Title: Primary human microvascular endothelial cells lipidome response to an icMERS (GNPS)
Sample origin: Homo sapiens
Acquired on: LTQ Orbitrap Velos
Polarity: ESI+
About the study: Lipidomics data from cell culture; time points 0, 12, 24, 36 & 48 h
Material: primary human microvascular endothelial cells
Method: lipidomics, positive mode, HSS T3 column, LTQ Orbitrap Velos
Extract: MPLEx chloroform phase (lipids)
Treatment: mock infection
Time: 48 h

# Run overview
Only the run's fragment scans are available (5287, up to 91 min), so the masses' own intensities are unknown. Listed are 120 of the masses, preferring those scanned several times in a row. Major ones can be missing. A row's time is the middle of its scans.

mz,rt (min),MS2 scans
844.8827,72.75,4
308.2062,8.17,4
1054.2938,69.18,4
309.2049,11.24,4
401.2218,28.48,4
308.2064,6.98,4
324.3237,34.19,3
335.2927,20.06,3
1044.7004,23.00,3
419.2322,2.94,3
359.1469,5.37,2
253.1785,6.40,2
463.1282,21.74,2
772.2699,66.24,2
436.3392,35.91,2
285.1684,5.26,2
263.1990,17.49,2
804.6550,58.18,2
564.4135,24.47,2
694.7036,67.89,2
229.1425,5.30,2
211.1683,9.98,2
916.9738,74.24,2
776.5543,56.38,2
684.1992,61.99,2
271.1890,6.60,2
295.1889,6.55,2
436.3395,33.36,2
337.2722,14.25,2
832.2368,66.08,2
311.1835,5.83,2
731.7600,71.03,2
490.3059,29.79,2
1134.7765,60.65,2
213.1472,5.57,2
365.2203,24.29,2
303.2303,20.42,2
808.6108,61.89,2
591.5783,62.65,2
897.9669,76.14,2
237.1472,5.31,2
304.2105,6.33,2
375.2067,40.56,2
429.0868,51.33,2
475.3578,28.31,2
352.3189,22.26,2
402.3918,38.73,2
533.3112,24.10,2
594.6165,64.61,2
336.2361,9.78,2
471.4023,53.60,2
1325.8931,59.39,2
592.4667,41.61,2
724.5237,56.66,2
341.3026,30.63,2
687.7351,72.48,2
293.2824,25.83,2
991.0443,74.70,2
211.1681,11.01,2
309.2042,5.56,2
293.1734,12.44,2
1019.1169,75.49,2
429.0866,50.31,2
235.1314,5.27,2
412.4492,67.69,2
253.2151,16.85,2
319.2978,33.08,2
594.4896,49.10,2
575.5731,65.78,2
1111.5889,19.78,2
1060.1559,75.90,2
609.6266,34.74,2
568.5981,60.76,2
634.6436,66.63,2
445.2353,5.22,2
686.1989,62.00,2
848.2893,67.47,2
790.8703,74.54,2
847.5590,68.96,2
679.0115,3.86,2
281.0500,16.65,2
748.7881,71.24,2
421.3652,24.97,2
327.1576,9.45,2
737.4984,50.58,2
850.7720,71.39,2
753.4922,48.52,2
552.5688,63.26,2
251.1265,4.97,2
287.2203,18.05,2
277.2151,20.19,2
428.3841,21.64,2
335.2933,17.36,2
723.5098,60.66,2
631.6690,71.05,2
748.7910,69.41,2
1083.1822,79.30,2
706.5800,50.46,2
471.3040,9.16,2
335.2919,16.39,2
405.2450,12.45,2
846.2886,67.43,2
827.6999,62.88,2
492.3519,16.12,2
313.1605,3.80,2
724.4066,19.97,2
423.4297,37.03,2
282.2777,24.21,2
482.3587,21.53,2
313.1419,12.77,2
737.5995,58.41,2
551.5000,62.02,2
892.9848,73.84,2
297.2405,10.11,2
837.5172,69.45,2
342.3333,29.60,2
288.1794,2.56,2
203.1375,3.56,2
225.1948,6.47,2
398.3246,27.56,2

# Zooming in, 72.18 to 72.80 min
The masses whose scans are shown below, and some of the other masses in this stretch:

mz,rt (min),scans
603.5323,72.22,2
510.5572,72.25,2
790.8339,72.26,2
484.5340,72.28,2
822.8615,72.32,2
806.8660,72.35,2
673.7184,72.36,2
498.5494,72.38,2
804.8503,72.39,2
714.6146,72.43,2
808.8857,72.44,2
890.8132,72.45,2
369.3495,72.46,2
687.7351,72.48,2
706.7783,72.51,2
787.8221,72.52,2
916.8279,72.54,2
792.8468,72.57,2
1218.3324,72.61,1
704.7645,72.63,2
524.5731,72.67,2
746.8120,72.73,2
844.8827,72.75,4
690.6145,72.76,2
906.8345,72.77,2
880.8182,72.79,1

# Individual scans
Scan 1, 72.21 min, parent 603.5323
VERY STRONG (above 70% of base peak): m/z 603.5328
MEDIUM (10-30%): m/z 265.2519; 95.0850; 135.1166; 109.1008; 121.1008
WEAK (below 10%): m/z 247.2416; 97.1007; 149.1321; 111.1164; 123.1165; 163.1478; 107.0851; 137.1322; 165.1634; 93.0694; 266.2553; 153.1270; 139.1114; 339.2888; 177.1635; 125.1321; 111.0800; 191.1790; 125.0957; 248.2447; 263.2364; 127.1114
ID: Ion C39H71O4+, likely [M+H-H2O]+ of C39H72O5; structure open. Likely class: Glycerolipids.
Fragment ions: 93.0694: C7H9+; 95.0850: C7H11+; 97.1007: C7H13+; 107.0851: C8H11+; 109.1008: C8H13+; 111.0800: C7H11O+; 111.1164: C8H15+; 121.1008: C9H13+; 123.1165: C9H15+; 125.1321: C9H17+; 135.1166: C10H15+; 137.1322: C10H17+; 139.1114: C9H15O+; 149.1321: C11H17+; 153.1270: C10H17O+; 163.1478: C12H19+; 165.1634: C12H21+; 177.1635: C13H21+; 191.1790: C14H23+; 247.2416: C18H31+; 265.2519: C18H33O+; 339.2888: C21H39O3+; 603.5328: precursor

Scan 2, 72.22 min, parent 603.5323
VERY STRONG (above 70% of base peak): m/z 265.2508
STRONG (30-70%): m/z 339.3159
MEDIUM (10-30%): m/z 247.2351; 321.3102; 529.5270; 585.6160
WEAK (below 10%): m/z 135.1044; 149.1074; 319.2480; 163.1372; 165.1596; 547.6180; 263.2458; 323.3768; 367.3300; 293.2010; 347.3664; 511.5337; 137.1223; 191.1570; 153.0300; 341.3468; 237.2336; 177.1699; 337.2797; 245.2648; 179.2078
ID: Ion formula probably C39H71O4+.

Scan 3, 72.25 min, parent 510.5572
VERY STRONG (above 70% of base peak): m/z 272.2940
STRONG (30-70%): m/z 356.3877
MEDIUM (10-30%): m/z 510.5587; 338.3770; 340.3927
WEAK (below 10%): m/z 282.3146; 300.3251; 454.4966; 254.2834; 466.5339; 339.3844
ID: Ion C34H72NO+, likely [M]+ of C34H72NO; structure open.
Candidates for C34H72NO [M]+, with the chance of each: CCCCCCCCCCCCCCCCC[N+](CCO)(CCCC)CCCCCCCCCCC (in silico), p=0.14; not listed, p=0.86
Fragment ions: 272.2940: C17H38NO+; 282.3146: C19H40N+; 300.3251: C19H42NO+; 338.3770: C23H48N+; 340.3927: C23H50N+; 356.3877: C23H50NO+; 510.5587: precursor

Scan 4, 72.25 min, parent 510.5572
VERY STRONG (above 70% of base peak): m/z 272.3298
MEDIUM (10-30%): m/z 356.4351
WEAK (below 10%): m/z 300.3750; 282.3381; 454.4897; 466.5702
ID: Composition C34H72NO+; not identified further. This scan alone may not settle the call. Much of the strong signal is not assigned to this ion.

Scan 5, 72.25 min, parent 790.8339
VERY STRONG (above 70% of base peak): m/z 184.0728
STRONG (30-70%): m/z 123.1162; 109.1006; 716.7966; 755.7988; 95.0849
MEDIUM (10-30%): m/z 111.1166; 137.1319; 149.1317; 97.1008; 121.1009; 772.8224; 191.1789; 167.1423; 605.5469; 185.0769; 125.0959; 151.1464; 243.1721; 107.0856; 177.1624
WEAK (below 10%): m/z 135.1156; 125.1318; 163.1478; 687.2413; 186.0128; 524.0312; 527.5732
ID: Mass differences fit H2O to 772.8224, H2O + NH3 to 755.7988. Small ions: 167.1423 C11H19O+, 163.1478 C12H19+, 149.1317 C11H17+, 137.1319 C10H17+, 135.1156 C10H15+, 125.1318 C9H17+, 125.0959 C8H13O+, 123.1162 C9H15+, 121.1009 C9H13+, 111.1166 C8H15+, 109.1006 C8H13+, 107.0856 C8H11+, 97.1008 C7H13+, 95.0849 C7H11+. Formula: undetermined. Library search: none.

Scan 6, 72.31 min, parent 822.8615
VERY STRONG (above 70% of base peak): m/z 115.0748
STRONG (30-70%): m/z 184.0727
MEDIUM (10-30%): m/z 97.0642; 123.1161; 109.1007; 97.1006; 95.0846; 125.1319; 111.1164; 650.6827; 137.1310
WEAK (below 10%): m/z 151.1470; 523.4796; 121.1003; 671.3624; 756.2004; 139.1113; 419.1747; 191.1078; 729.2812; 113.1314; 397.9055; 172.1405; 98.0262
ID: Small ions: 151.1470 C11H19+, 139.1113 C9H15O+, 125.1319 C9H17+, 123.1161 C9H15+, 121.1003 C9H13+, 115.0748 C6H11O2+, 111.1164 C8H15+, 109.1007 C8H13+, 97.1006 C7H13+, 95.0846 C7H11+. Formula: undetermined. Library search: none.

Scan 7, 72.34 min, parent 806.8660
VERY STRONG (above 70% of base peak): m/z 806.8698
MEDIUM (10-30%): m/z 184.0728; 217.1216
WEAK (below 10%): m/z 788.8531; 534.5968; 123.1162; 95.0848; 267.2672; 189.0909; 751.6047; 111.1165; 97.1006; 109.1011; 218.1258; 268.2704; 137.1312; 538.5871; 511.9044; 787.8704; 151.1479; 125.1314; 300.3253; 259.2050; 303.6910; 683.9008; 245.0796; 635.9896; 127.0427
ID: Small ions: 151.1479 C11H19+, 137.1312 C10H17+, 125.1314 C9H17+, 123.1162 C9H15+, 111.1165 C8H15+, 109.1011 C8H13+, 97.1006 C7H13+, 95.0848 C7H11+. Formula: undetermined. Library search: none.

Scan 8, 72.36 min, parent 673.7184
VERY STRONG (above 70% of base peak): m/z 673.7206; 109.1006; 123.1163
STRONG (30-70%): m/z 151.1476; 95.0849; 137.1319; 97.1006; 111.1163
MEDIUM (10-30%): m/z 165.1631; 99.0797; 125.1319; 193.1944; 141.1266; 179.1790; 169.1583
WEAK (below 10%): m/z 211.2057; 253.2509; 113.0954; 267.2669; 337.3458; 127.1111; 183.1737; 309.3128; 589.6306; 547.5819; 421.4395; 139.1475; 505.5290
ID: Tentative formulas, best first: C47H93O+, score 0.77. The first would be C47H92O as [M+H]+. Under C47H93O+: peaks explained: 421.4395 C29H57O+, 337.3458 C23H45O+, 309.3128 C21H41O+, 267.2669 C18H35O+, 253.2509 C17H33O+, 211.2057 C14H27O+, 193.1944 C14H25+, 183.1737 C12H23O+, 179.1790 C13H23+, 169.1583 C11H21O+, 165.1631 C12H21+, 151.1476 C11H19+, 141.1266 C9H17O+, 139.1475 C10H19+, 137.1319 C10H17+, 127.1111 C8H15O+, 125.1319 C9H17+, 123.1163 C9H15+, 113.0954 C7H13O+, 111.1163 C8H15+, 109.1006 C8H13+, 99.0797 C6H11O+, 97.1006 C7H13+, 95.0849 C7H11+. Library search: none.

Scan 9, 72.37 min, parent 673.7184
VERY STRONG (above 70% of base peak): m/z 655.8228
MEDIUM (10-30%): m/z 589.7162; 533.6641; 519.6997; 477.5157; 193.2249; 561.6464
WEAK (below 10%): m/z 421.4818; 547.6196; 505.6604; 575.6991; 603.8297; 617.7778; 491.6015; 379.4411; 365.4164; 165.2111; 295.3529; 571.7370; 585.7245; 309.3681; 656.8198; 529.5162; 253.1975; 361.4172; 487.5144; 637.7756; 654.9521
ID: Likely inorganic or metal-containing ion.

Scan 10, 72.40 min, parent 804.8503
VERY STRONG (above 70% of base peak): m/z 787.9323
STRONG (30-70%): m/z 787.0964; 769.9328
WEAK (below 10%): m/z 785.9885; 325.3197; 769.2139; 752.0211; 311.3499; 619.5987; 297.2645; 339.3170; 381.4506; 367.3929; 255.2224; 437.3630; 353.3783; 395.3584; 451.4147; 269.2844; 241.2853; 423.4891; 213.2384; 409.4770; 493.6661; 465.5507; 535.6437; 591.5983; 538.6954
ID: Ion formula probably C54H110NO2+. This scan alone may not settle the call. Much of the strong signal is not assigned to this ion.

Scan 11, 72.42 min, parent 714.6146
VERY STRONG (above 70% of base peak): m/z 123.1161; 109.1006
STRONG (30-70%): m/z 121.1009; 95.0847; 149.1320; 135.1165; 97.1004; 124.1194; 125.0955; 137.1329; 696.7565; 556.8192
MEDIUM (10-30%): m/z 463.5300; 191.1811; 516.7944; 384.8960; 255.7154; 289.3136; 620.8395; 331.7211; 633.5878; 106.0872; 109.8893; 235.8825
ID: Ion formula probably C49H80NO2+.
Fragment ions: 95.0847: C7H11+; 97.1004: C7H13+; 109.1006: C8H13+; 121.1009: C9H13+; 123.1161: C9H15+; 125.0955: C8H13O+; 135.1165: C10H15+; 137.1329: C10H17+; 149.1320: C11H17+

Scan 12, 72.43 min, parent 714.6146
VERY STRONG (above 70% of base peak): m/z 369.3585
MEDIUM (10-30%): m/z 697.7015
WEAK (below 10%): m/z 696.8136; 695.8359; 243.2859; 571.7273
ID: Ion formula probably C49H80NO2+. This scan alone may not settle the call.

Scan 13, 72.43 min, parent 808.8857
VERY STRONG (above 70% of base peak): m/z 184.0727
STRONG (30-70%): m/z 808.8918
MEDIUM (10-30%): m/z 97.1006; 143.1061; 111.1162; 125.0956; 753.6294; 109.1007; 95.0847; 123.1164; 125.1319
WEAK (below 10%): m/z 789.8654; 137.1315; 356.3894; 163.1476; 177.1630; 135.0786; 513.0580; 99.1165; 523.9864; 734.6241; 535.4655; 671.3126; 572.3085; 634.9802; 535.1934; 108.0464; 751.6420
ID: Small ions: 143.1061 C8H15O2+, 137.1315 C10H17+, 125.1319 C9H17+, 125.0956 C8H13O+, 123.1164 C9H15+, 111.1162 C8H15+, 109.1007 C8H13+, 97.1006 C7H13+, 95.0847 C7H11+. Formula: undetermined. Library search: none.

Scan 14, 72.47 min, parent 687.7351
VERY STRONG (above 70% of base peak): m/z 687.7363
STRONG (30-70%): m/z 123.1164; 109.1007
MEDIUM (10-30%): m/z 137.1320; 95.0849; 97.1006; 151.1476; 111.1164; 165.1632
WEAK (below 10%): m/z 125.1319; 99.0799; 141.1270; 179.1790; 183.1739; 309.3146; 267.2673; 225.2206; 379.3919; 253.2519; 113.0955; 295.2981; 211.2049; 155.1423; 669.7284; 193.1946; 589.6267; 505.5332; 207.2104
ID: Tentative formulas, best first: C48H95O+, score 0.80. The first would be C48H94O as [M+H]+. Under C48H95O+: peaks explained: 589.6267 C41H81O+, 505.5332 C35H69O+, 379.3919 C26H51O+, 309.3146 C21H41O+, 295.2981 C20H39O+, 267.2673 C18H35O+, 253.2519 C17H33O+, 225.2206 C15H29O+, 211.2049 C14H27O+, 207.2104 C15H27+, 193.1946 C14H25+, 183.1739 C12H23O+, 179.1790 C13H23+, 165.1632 C12H21+, 155.1423 C10H19O+, 151.1476 C11H19+, 141.1270 C9H17O+, 137.1320 C10H17+, 125.1319 C9H17+, 123.1164 C9H15+, 113.0955 C7H13O+, 111.1164 C8H15+, 109.1007 C8H13+, 99.0799 C6H11O+, 97.1006 C7H13+, 95.0849 C7H11+. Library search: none.

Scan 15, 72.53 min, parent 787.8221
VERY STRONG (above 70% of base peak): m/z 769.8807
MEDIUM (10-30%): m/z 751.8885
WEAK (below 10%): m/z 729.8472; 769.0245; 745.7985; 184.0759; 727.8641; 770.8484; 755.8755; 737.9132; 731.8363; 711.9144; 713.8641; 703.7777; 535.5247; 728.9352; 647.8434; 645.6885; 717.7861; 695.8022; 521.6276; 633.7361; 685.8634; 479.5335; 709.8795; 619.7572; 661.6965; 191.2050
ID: Ion formula probably C54H107O2+. Another ion of the same compound would help confirm this. Much of the strong signal is not assigned to this ion.

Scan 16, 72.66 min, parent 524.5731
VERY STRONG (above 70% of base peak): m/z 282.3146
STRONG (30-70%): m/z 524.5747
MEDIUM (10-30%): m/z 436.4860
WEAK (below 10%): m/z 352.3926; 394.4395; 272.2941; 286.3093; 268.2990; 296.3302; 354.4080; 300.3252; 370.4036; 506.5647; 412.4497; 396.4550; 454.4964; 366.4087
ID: Ion C35H74NO+, likely [M]+ of C35H74NO; structure open.
Fragment ions: 272.2941: C17H38NO+; 282.3146: C19H40N+; 286.3093: C18H40NO+; 352.3926: C24H50N+; 394.4395: C27H56N+; 436.4860: C30H62N+ (loss of C5H12O); 524.5747: precursor

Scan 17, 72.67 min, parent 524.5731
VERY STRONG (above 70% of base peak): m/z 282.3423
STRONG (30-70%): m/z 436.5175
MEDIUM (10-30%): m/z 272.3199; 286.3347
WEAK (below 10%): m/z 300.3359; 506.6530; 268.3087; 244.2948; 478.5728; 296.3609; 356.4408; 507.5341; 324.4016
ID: Composition C35H74NO+; not identified further. This scan alone may not settle the call. Much of the strong signal is not assigned to this ion.

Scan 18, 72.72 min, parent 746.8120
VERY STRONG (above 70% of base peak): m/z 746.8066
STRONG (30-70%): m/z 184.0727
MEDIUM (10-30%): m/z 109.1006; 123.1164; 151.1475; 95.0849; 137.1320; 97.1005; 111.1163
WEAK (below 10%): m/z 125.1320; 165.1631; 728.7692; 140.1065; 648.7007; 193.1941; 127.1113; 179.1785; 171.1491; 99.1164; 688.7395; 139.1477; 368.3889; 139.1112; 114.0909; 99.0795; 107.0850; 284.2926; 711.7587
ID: Small ions: 171.1491 C9H19N2O+, 165.1631 C12H21+, 151.1475 C11H19+, 140.1065 C8H14NO+, 137.1320 C10H17+, 127.1113 C8H15O+, 125.1320 C9H17+, 123.1164 C9H15+, 111.1163 C8H15+, 109.1006 C8H13+, 99.1164 C7H15+, 97.1005 C7H13+, 95.0849 C7H11+. Formula: undetermined. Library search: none.

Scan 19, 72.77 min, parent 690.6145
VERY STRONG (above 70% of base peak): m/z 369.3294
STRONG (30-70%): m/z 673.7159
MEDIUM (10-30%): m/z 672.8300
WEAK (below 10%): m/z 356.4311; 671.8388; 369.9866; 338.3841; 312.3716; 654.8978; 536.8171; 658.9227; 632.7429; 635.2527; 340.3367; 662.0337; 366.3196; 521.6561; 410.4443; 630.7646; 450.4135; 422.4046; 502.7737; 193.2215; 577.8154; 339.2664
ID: Ion formula probably C47H80NO2+. This scan alone may not settle the call.

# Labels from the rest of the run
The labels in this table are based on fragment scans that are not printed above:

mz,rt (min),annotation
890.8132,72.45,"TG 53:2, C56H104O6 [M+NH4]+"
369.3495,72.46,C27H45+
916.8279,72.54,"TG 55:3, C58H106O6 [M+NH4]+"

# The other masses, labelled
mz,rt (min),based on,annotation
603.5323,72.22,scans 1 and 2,probably C39H72O5 [M+H-H2O]+
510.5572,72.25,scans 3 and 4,probably C34H72NO [M]+
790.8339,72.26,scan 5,unknown
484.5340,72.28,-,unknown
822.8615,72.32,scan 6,unknown
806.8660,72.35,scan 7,unknown
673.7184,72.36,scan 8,unknown
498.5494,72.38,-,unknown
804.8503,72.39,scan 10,tentatively C54H110NO2+ (the spectrum may be mixed)
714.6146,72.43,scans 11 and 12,tentatively C49H80NO2+
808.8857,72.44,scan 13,unknown
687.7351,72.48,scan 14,unknown
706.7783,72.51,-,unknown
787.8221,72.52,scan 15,tentatively C54H107O2+ (the spectrum may be mixed)
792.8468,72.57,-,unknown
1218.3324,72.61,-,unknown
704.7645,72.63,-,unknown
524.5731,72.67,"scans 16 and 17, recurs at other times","probably C35H74NO [M]+ (perhaps background, or a peak's tail)"
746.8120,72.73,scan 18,unknown
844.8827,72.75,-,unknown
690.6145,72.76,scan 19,tentatively C47H80NO2+
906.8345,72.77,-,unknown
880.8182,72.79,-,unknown